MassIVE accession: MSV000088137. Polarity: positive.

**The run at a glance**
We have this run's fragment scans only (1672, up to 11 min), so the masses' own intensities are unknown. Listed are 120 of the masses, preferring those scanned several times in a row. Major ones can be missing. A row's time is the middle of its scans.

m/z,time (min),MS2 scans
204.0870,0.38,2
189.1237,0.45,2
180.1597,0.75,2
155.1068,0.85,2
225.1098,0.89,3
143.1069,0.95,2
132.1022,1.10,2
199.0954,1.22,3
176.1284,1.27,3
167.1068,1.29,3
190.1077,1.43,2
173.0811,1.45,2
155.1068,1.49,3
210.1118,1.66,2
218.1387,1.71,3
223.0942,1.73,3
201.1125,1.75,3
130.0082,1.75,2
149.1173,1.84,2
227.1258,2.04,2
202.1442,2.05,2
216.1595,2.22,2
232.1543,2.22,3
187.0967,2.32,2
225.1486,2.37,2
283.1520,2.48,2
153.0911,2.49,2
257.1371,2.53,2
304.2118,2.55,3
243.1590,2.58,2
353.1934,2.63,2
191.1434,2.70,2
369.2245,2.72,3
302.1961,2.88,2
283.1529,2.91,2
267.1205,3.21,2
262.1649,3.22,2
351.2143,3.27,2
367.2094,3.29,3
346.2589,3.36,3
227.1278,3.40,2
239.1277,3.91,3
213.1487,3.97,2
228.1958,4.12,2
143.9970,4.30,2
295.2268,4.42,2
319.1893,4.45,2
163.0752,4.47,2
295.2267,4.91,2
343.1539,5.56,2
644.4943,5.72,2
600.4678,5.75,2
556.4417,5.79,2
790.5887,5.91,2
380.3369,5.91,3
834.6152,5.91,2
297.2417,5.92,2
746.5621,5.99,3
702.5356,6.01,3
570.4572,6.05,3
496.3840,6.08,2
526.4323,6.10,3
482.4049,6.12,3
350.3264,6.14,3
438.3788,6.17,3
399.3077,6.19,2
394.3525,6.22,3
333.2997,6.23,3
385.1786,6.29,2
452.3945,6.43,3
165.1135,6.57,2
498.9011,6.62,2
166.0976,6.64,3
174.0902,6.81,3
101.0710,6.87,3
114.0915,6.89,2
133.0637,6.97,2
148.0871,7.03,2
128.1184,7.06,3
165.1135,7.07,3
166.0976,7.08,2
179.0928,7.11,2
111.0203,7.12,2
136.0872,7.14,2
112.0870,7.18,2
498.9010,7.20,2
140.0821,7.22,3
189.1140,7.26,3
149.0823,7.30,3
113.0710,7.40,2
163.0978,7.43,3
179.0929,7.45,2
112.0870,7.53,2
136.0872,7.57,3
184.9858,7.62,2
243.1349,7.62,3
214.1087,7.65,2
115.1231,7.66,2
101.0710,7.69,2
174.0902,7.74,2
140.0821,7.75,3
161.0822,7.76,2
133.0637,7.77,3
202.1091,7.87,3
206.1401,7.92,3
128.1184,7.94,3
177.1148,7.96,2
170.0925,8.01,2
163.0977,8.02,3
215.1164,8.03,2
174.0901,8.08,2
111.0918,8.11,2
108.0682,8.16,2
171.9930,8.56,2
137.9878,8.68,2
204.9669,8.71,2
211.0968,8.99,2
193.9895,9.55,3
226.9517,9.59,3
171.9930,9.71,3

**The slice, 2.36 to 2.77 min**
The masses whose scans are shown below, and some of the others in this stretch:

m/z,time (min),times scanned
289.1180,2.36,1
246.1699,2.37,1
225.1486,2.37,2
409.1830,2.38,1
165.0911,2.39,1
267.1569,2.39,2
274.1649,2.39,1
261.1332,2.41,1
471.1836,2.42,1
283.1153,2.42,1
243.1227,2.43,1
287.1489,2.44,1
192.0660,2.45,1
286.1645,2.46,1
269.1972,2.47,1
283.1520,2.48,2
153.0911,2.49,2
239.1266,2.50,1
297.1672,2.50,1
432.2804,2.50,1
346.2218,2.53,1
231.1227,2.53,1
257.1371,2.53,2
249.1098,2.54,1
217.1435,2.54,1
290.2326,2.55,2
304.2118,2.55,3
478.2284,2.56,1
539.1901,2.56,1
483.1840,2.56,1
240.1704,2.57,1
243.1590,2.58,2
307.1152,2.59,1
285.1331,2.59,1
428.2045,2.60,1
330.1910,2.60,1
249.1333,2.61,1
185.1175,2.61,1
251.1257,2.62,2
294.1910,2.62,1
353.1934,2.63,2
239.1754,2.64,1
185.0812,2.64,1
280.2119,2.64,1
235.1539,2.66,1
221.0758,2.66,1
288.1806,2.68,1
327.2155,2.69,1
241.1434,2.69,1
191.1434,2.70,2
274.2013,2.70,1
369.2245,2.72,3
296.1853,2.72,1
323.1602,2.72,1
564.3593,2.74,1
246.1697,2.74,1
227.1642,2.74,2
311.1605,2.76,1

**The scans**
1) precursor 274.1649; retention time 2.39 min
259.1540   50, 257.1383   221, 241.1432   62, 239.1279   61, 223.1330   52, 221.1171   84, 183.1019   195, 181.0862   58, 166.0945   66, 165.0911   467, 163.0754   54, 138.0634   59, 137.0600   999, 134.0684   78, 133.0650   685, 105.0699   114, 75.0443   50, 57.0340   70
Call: The ion is C13H24NO5+.
Peak formulas, by exact mass: 57.0340 C3H5O+; 75.0443 C3H7O2+; 105.0699 C8H9+; 133.0650 C9H9O+; 137.0600 C8H9O2+; 163.0754 C10H11O2+; 165.0911 C10H13O2+; 181.0862 C10H13O3+; 183.1019 C10H15O3+ (loss of C3H9NO2); 221.1171 C13H17O3+ (loss of 2 H2O + NH3); 239.1279 C13H19O4+ (loss of H2O + NH3); 257.1383 C13H21O5+ (loss of NH3)

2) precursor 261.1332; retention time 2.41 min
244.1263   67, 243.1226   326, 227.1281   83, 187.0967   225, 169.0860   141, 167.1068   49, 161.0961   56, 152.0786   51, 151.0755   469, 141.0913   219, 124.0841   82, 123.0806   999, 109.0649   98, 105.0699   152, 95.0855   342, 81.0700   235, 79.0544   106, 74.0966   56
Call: Ion C12H21O6+, likely [M+H]+ of C12H20O6; structure open.
Peak formulas, by exact mass: 79.0544 C6H7+; 81.0700 C6H9+; 95.0855 C7H11+; 105.0699 C8H9+; 109.0649 C7H9O+; 123.0806 C8H11O+; 141.0913 C8H13O2+; 151.0755 C9H11O2+; 161.0961 C11H13O+; 167.1068 C10H15O2+ (loss of C2H6O4); 169.0860 C9H13O3+ (loss of C3H8O3); 187.0967 C9H15O4+ (loss of C3H6O2); 243.1226 C12H19O5+ (loss of H2O)

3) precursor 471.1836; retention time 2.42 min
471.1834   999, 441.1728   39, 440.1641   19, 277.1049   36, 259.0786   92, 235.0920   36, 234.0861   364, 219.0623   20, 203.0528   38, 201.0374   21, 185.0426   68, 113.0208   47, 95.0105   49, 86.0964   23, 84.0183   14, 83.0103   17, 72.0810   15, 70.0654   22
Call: Ion C20H32NaO11+, likely [M+Na]+ of C20H32O11; structure open. Class: Benzene and substituted derivatives.
Peak formulas, by exact mass: 83.0103 C2H4NaO2+; 95.0105 C3H4NaO2+; 113.0208 C3H6NaO3+; 185.0426 C6H10NaO5+; 201.0374 C6H10NaO6+; 203.0528 C6H12NaO6+; 219.0623 C10H12NaO4+; 234.0861 C11H15NaO4+•; 259.0786 C9H16NaO7+; 277.1049 C13H18NaO5+; 441.1728 C19H30NaO10+ (loss of CH2O); 471.1834 C20H32NaO11+ (precursor)
Ranked candidates for C20H32O11 [M+Na]+: COc1cc(CCCO)cc(OC)c1OC(CO)COC1OC(CO)C(O)C(O)C1O (in silico), p=0.19; COc1cc(OC(CO)COC2OC(CO)C(O)C(O)C2O)c(OC)cc1CCCO, p=0.13; none of these, p=0.68

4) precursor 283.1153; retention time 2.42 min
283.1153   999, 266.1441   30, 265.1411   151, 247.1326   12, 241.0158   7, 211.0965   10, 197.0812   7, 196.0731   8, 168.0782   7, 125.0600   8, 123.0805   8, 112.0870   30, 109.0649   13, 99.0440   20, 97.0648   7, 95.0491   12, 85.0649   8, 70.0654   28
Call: Comes out with scan 2, and the two masses fit one molecule, C12H20O6, as [M+H]+ there and [M+Na]+ here. Without that clue: By mass alone: 123.0805 C8H11O+, 112.0870 C5H10N3+, 109.0649 C7H9O+, 99.0440 C5H7O2+, 95.0491 C6H7O+, 85.0649 C5H9O+, 70.0654 C4H8N+. No formula scored well. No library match.

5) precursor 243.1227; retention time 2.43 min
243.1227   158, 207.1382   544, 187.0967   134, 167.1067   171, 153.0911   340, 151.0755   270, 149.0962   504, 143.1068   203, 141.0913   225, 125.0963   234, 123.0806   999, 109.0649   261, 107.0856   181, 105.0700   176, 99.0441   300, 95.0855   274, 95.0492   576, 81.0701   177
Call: Comes out with scan 2, and together they fit one molecule, C12H20O6, as [M+H]+ there and [M+H-H2O]+ here. So this ion is probably C12H19O5+.
Peak formulas, by exact mass: 81.0701 C6H9+; 95.0492 C6H7O+; 95.0855 C7H11+; 99.0441 C5H7O2+; 105.0700 C8H9+; 107.0856 C8H11+; 109.0649 C7H9O+; 123.0806 C8H11O+; 125.0963 C8H13O+; 141.0913 C8H13O2+; 143.1068 C8H15O2+; 149.0962 C10H13O+ (loss of C2H6O4); 151.0755 C9H11O2+ (loss of C3H8O3); 153.0911 C9H13O2+ (loss of C3H6O3); 167.1067 C10H15O2+ (loss of C2H4O3); 187.0967 C9H15O4+ (loss of C3H4O); 243.1227 C12H19O5+ (precursor)

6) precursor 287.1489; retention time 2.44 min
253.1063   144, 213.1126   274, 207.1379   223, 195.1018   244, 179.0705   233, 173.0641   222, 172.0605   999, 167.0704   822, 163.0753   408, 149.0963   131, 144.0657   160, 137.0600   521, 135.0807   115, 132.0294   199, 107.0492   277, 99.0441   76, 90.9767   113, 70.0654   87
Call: Ion C14H23O6+, likely [M+H]+ of C14H22O6; structure open.
Peak formulas, by exact mass: 99.0441 C5H7O2+; 107.0492 C7H7O+; 135.0807 C9H11O+; 137.0600 C8H9O2+; 149.0963 C10H13O+; 167.0704 C9H11O3+; 195.1018 C11H15O3+ (loss of C3H8O3); 207.1379 C13H19O2+ (loss of CH4O4); 213.1126 C11H17O4+ (loss of C3H6O2); 253.1063 C13H17O5+
Ranked candidates for C14H22O6 [M+H]+: COc1cc(CCCO)cc(OC)c1OC(CO)CO, p=0.29; none of these, p=0.71

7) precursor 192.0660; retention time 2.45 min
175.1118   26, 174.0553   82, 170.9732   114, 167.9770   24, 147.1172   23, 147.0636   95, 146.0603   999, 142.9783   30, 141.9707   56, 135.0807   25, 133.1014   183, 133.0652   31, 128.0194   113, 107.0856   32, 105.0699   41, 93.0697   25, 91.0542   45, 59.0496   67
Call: [M+H]+ of C10H9NO3; best candidate, uncertain: 5-hydroxyindole-3-acetic acid, O=C(O)Cc1c[nH]c2ccc(O)cc12. Class: Indoles and derivatives.
Peak formulas, by exact mass: 91.0542 C7H7+; 105.0699 C8H9+ (loss of C2HNO3); 146.0603 C9H8NO+ (loss of CH2O2); 174.0553 C10H8NO2+ (loss of H2O)
Ranked candidates for C10H9NO3 [M+H]+: 5-hydroxyindole-3-acetic acid, O=C(O)Cc1c[nH]c2ccc(O)cc12, p=0.53; (2-oxo-2,3-dihydro-1H-indol-3-yl)acetic acid, O=C(O)CC1C(O)=Nc2ccccc21, p=0.07; none of these, p=0.40

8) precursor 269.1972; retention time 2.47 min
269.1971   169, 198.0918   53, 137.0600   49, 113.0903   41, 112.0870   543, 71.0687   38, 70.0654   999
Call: Tentative composition C13H25N4O2+.
Peak formulas, by exact mass: 70.0654 C4H8N+; 112.0870 C5H10N3+; 137.0600 C8H9O2+; 269.1971 C13H25N4O2+ (precursor)

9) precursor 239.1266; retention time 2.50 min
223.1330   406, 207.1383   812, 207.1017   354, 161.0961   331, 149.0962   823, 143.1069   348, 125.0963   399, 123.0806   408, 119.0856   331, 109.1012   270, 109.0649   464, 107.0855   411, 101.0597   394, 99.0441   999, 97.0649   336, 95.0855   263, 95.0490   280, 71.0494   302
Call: Tentative composition C13H19O4+.
Peak formulas, by exact mass: 71.0494 C4H7O+; 95.0490 C6H7O+; 95.0855 C7H11+; 97.0649 C6H9O+; 99.0441 C5H7O2+; 101.0597 C5H9O2+; 107.0855 C8H11+; 109.0649 C7H9O+; 109.1012 C8H13+; 119.0856 C9H11+; 123.0806 C8H11O+; 125.0963 C8H13O+; 143.1069 C8H15O2+ (loss of C5H4O2); 149.0962 C10H13O+ (loss of C3H6O3); 161.0961 C11H13O+ (loss of C2H6O3); 207.1017 C12H15O3+ (loss of CH4O)

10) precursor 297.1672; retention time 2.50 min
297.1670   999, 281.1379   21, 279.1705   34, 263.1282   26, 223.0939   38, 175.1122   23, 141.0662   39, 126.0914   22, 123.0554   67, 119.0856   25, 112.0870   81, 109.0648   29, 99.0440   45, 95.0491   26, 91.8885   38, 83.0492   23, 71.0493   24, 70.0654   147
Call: By mass alone: 126.0914 C7H12NO+, 123.0554 C6H7N2O+, 119.0856 C9H11+, 112.0870 C5H10N3+, 99.0440 C5H7O2+, 95.0491 C6H7O+, 83.0492 C5H7O+, 71.0493 C4H7O+, 70.0654 C4H8N+. Candidate ion formulas, none certain: C12H21N6O3+ 0.14. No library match.

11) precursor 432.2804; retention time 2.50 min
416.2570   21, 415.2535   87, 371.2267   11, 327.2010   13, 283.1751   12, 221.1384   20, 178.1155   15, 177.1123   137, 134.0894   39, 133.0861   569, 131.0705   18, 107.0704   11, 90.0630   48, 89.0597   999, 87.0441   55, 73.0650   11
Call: Likely Nonaethylene glycol, OCCOCCOCCOCCOCCOCCOCCOCCOCCO (C18H38O10, [M+NH4]+). Class: Organooxygen compounds.
Peak formulas, by exact mass: 87.0441 C4H7O2+; 89.0597 C4H9O2+ (piece *CCOCCO); 133.0861 C6H13O3+ (piece *CCOCCOCCO); 177.1123 C8H17O4+ (piece *CCOCCOCCOCCO); 415.2535 C18H39O10+ (loss of NH3)
Ranked candidates for C18H38O10 [M+NH4]+: Nonaethylene glycol, OCCOCCOCCOCCOCCOCCOCCOCCOCCO, p=0.88; none of these, p=0.12

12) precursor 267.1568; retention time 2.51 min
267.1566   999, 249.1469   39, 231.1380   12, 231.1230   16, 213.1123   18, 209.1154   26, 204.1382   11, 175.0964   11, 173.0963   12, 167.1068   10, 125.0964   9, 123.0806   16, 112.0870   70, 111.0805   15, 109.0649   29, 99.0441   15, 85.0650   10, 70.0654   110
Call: Mass differences fit H2O to 249.1469. Candidate ion formulas, none certain: C11H19N6O2+ 0.83. If right, neutral C11H18N6O2, [M+H]+. If C11H19N6O2+: fragments: 249.1469 C11H17N6O+, 209.1154 C8H13N6O+, 112.0870 C5H10N3+, 111.0805 C7H11O+, 109.0649 C7H9O+, 99.0441 C5H7O2+, 85.0650 C5H9O+, 70.0654 C4H8N+. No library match.

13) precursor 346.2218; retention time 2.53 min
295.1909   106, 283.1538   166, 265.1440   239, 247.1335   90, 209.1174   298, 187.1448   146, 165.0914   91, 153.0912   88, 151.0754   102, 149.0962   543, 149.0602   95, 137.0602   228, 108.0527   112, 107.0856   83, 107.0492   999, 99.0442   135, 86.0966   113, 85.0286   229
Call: Tentative composition C17H32NO6+. This scan alone may not settle the call.
Peak formulas, by exact mass: 85.0286 C4H5O2+; 86.0966 C5H12N+; 99.0442 C5H7O2+; 107.0492 C7H7O+; 107.0856 C8H11+; 137.0602 C8H9O2+; 149.0602 C9H9O2+; 149.0962 C10H13O+; 151.0754 C9H11O2+; 153.0912 C9H13O2+; 165.0914 C10H13O2+; 247.1335 C15H19O3+; 265.1440 C15H21O4+; 283.1538 C15H23O5+

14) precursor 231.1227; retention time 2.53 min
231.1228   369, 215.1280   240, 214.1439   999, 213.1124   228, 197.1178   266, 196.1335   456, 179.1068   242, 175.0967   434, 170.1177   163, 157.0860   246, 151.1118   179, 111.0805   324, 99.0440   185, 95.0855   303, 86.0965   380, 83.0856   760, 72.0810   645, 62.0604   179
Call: Mass differences fit H2O to 213.1124. By mass alone: 170.1177 C9H16NO2+, 157.0860 C8H13O3+, 151.1118 C10H15O+, 111.0805 C7H11O+, 99.0440 C5H7O2+, 95.0855 C7H11+, 86.0965 C5H12N+, 83.0856 C6H11+, 72.0810 C4H10N+, 62.0604 C2H8NO+. No formula scored well. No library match.

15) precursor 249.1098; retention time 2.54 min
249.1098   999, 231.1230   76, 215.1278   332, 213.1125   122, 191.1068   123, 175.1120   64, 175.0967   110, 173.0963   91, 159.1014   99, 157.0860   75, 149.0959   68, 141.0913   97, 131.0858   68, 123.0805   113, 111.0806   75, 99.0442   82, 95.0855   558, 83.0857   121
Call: By mass alone: 157.0860 C8H13O3+, 141.0913 C8H13O2+, 123.0805 C8H11O+, 111.0806 C7H11O+, 99.0442 C5H7O2+, 95.0855 C7H11+, 83.0857 C6H11+. No formula scored well. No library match.

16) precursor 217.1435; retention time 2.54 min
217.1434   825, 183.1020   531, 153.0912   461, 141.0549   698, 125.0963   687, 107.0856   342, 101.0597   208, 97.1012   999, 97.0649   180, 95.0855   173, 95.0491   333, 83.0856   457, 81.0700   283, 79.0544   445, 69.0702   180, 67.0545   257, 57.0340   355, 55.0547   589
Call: The ion is C11H21O4+.
Peak formulas, by exact mass: 55.0547 C4H7+; 57.0340 C3H5O+; 67.0545 C5H7+; 69.0702 C5H9+; 79.0544 C6H7+; 81.0700 C6H9+; 83.0856 C6H11+; 95.0491 C6H7O+; 95.0855 C7H11+; 97.0649 C6H9O+; 97.1012 C7H13+; 101.0597 C5H9O2+; 107.0856 C8H11+; 125.0963 C8H13O+ (loss of C3H8O3); 153.0912 C9H13O2+; 183.1020 C10H15O3+; 217.1434 C11H21O4+ (precursor)

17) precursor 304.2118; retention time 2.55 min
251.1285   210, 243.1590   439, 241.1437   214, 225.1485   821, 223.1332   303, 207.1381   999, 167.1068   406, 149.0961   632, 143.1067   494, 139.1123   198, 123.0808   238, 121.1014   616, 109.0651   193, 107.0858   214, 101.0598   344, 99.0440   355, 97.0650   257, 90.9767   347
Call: Ion C15H30NO5+, likely [M+NH4]+ of C15H26O5; structure open.
Peak formulas, by exact mass: 97.0650 C6H9O+; 99.0440 C5H7O2+; 101.0598 C5H9O2+; 107.0858 C8H11+; 109.0651 C7H9O+; 121.1014 C9H13+; 123.0808 C8H11O+; 139.1123 C9H15O+; 143.1067 C8H15O2+; 149.0961 C10H13O+; 167.1068 C10H15O2+; 207.1381 C13H19O2+; 223.1332 C13H19O3+; 225.1485 C13H21O3+; 241.1437 C13H21O4+; 243.1590 C13H23O4+ (loss of C2H7NO)

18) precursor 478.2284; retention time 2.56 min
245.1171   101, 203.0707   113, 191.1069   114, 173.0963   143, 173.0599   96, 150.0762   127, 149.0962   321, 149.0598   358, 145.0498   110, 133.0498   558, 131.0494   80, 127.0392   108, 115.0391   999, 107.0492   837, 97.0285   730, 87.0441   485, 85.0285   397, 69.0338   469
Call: [M+NH4]+ of C21H32O11; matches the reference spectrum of CC(CCc1ccc(O)cc1)OC1OC(COC2OCC(O)(CO)C2O)C(O)C(O)C1O. A positional isomer or stereoisomer could give the same spectrum.
Peak formulas, by exact mass: 69.0338 C4H5O+; 85.0285 C4H5O2+; 87.0441 C4H7O2+; 97.0285 C5H5O2+; 107.0492 C7H7O+; 115.0391 C5H7O3+; 127.0392 C6H7O3+; 131.0494 C9H7O+; 133.0498 C5H9O4+; 145.0498 C6H9O4+; 149.0598 C9H9O2+; 149.0962 C10H13O+; 150.0762 C5H12NO4+; 173.0599 C11H9O2+; 173.0963 C12H13O+; 191.1069 C12H15O2+; 203.0707 C12H11O3+; 245.1171 C15H17O3+

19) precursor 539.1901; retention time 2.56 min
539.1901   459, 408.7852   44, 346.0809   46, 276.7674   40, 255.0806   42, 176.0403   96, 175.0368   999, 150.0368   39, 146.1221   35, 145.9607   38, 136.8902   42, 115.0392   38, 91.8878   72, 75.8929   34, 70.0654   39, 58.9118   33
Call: Tentative composition C27H32NaO10+. This ion alone may not settle the call.
Peak formulas, by exact mass: 175.0368 C8H8NaO3+; 255.0806 C19H11O+; 539.1901 C27H32NaO10+ (precursor)

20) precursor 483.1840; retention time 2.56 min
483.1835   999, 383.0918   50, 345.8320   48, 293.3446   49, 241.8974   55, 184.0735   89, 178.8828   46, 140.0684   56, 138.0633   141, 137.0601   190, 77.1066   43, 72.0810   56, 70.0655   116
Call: Appears at about the same time as scan 18, and together they fit one molecule, C21H32O11, as [M+NH4]+ there and [M+Na]+ here. Without that clue: By mass alone: 137.0601 C8H9O2+, 72.0810 C4H10N+, 70.0655 C4H8N+. No formula scored well. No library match.

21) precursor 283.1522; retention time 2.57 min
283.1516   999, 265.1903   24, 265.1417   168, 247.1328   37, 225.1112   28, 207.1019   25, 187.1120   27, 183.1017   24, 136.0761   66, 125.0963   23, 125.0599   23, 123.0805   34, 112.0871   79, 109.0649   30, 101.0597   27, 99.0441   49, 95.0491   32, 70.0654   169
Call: Mass differences fit H2O to 265.1417. By mass alone: 136.0761 C8H10NO+, 125.0963 C8H13O+, 123.0805 C8H11O+, 112.0871 C5H10N3+, 109.0649 C7H9O+, 101.0597 C5H9O2+, 99.0441 C5H7O2+, 95.0491 C6H7O+, 70.0654 C4H8N+. No formula scored well. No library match.

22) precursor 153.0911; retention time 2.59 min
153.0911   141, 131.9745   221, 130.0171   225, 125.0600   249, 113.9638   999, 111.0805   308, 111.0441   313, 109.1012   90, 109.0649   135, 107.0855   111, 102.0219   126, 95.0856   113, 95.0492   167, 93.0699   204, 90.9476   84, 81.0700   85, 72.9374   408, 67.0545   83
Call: Ion C9H13O2+, likely [M+H]+ of C9H12O2; structure open. Some main peaks are unassigned, so the spectrum may be mixed.

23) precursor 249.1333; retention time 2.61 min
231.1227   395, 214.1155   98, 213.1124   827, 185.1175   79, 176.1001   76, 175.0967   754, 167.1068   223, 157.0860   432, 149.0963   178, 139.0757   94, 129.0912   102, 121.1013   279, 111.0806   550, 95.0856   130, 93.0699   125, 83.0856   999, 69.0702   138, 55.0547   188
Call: Tentatively the lipid MG 8:1;O2 (C11H20O6, [M+H]+).
Peak formulas, by exact mass: 55.0547 C4H7+; 69.0702 C5H9+; 83.0856 C6H11+; 93.0699 C7H9+; 95.0856 C7H11+; 111.0806 C7H11O+; 121.1013 C9H13+; 129.0912 C7H13O2+; 139.0757 C8H11O2+; 149.0963 C10H13O+; 157.0860 C8H13O3+ (loss of C3H8O3); 167.1068 C10H15O2+; 175.0967 C8H15O4+ (loss of C3H6O2); 185.1175 C10H17O3+ (loss of CH2O2 + H2O); 213.1124 C11H17O4+ (loss of 2 H2O); 231.1227 C11H19O5+ (loss of H2O)

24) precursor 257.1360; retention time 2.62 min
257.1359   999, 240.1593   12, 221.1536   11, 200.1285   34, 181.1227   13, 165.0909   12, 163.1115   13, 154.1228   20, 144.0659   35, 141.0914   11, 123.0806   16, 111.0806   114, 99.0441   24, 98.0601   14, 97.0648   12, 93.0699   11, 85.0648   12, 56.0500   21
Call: Tentative composition C11H22NaO5+. This ion alone may not settle the call.
Peak formulas, by exact mass: 85.0648 C5H9O+; 93.0699 C7H9+; 97.0648 C6H9O+; 99.0441 C5H7O2+; 111.0806 C7H11O+; 123.0806 C8H11O+; 141.0914 C8H13O2+; 163.1115 C11H15O+; 165.0909 C10H13O2+; 181.1227 C11H17O2+; 257.1359 C11H22NaO5+ (precursor)

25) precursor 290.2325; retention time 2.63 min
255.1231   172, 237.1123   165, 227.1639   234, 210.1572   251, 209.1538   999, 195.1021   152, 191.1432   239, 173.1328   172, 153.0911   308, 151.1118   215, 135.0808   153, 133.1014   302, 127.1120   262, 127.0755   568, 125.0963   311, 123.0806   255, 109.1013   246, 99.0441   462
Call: Tentative composition C15H32NO4+.
Peak formulas, by exact mass: 99.0441 C5H7O2+; 109.1013 C8H13+; 123.0806 C8H11O+; 125.0963 C8H13O+; 127.0755 C7H11O2+; 127.1120 C8H15O+; 133.1014 C10H13+; 135.0808 C9H11O+; 151.1118 C10H15O+; 153.0911 C9H13O2+; 173.1328 C13H17+; 191.1432 C13H19O+; 209.1538 C13H21O2+; 227.1639 C13H23O3+

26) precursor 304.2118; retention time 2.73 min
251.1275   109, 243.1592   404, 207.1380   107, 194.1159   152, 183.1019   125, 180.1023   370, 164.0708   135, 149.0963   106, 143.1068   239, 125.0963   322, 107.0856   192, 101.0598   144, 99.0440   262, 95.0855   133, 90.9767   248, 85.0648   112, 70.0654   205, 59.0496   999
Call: Tentative composition C15H30NO5+. This scan alone may not settle the call.
Peak formulas, by exact mass: 59.0496 C3H7O+; 85.0648 C5H9O+; 95.0855 C7H11+; 99.0440 C5H7O2+; 101.0598 C5H9O2+; 107.0856 C8H11+; 125.0963 C8H13O+; 143.1068 C8H15O2+; 149.0963 C10H13O+; 164.0708 C9H10NO2+; 207.1380 C13H19O2+; 243.1592 C13H23O4+ (loss of C2H7NO)

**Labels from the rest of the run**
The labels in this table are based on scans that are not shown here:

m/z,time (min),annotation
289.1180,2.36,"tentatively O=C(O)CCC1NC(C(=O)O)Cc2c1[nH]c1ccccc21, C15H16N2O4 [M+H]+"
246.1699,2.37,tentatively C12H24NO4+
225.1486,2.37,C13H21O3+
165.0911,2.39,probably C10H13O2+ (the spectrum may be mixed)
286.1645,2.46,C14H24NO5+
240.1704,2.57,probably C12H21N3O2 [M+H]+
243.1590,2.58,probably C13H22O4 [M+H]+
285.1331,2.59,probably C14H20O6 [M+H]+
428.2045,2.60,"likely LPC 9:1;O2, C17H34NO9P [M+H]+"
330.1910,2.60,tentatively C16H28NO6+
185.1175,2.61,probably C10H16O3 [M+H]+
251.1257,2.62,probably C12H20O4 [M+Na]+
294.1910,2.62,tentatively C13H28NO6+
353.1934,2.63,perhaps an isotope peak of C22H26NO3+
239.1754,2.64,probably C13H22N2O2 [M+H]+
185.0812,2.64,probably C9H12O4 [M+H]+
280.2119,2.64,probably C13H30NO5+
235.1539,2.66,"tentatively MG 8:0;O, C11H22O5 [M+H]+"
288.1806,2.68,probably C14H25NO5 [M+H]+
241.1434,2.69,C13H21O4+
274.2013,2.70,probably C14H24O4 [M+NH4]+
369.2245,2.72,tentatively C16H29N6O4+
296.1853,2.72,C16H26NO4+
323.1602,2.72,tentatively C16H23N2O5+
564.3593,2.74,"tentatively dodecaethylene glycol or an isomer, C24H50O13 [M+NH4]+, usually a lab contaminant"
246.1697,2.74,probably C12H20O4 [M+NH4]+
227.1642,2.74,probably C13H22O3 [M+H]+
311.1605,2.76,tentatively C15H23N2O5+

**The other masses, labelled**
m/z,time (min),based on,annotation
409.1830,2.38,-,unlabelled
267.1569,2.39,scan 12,unlabelled
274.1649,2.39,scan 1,C13H24NO5+
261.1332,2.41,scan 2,probably C12H20O6 [M+H]+
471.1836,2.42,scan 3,probably C20H32O11 [M+Na]+
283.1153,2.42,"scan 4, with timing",probably [M+Na]+ of the molecule that gives 261.1332 (C12H20O6)
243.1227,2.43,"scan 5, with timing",probably [M+H-H2O]+ of the molecule that gives 261.1332 (C12H20O6)
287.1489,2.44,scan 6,probably C14H22O6 [M+H]+
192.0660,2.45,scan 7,"tentatively 5-hydroxyindole-3-acetic acid, C10H9NO3 [M+H]+"
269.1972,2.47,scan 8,tentatively C13H25N4O2+
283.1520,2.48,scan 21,unlabelled
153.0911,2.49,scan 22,probably C9H12O2 [M+H]+ (the spectrum may be mixed)
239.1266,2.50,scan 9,tentatively C13H19O4+
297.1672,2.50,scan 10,unlabelled
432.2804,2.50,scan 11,"likely Nonaethylene glycol, C18H38O10 [M+NH4]+, usually a lab contaminant"
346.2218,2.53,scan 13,tentatively C17H32NO6+
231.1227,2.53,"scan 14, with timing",probably [M+H-H2O]+ of the molecule that gives 249.1333 (tentatively MG 8:1;O2)
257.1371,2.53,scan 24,tentatively C11H22NaO5+
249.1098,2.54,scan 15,unlabelled
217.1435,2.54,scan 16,C11H21O4+
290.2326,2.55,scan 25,tentatively C15H32NO4+
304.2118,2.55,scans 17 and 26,probably C15H26O5 [M+NH4]+
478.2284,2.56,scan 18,"putatively CC(CCc1ccc(O)cc1)OC1OC(COC2OCC(O)(CO)C2O)C(O)C(O)C1O or an isomer, C21H32O11 [M+NH4]+"
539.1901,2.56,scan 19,tentatively C27H32NaO10+
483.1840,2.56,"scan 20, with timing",probably [M+Na]+ of the molecule that gives 478.2284 (C21H32O11)
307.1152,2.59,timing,probably [M+Na]+ of the molecule that gives 285.1331 (C14H20O6)
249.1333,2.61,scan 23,"tentatively MG 8:1;O2, C11H20O6 [M+H]+"
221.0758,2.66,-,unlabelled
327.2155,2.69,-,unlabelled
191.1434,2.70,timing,probably [M+H-2H2O]+ of the molecule that gives 227.1642 (C13H22O3)

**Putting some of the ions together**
- At 2.41 min, 3 masses probably come from one molecule, C12H20O6: 261.1332 [M+H]+, 283.1153 [M+Na]+ and 243.1227 [M+H-H2O]+.
- At 2.56 min, 2 masses probably come from one molecule, putatively CC(CCc1ccc(O)cc1)OC1OC(COC2OCC(O)(CO)C2O)C(O)C(O)C1O or an isomer (C21H32O11): 478.2284 [M+NH4]+ and 483.1840 [M+Na]+.
- At 2.59 min, 2 masses probably come from one molecule, C14H20O6: 285.1331 [M+H]+ and 307.1152 [M+Na]+.
- At 2.61 min, 2 masses probably come from one molecule, tentatively MG 8:1;O2 (C11H20O6): 249.1333 [M+H]+ and 231.1227 [M+H-H2O]+.
- At 2.74 min, 2 masses probably come from one molecule, C13H22O3: 227.1642 [M+H]+ and 191.1434 [M+H-2H2O]+.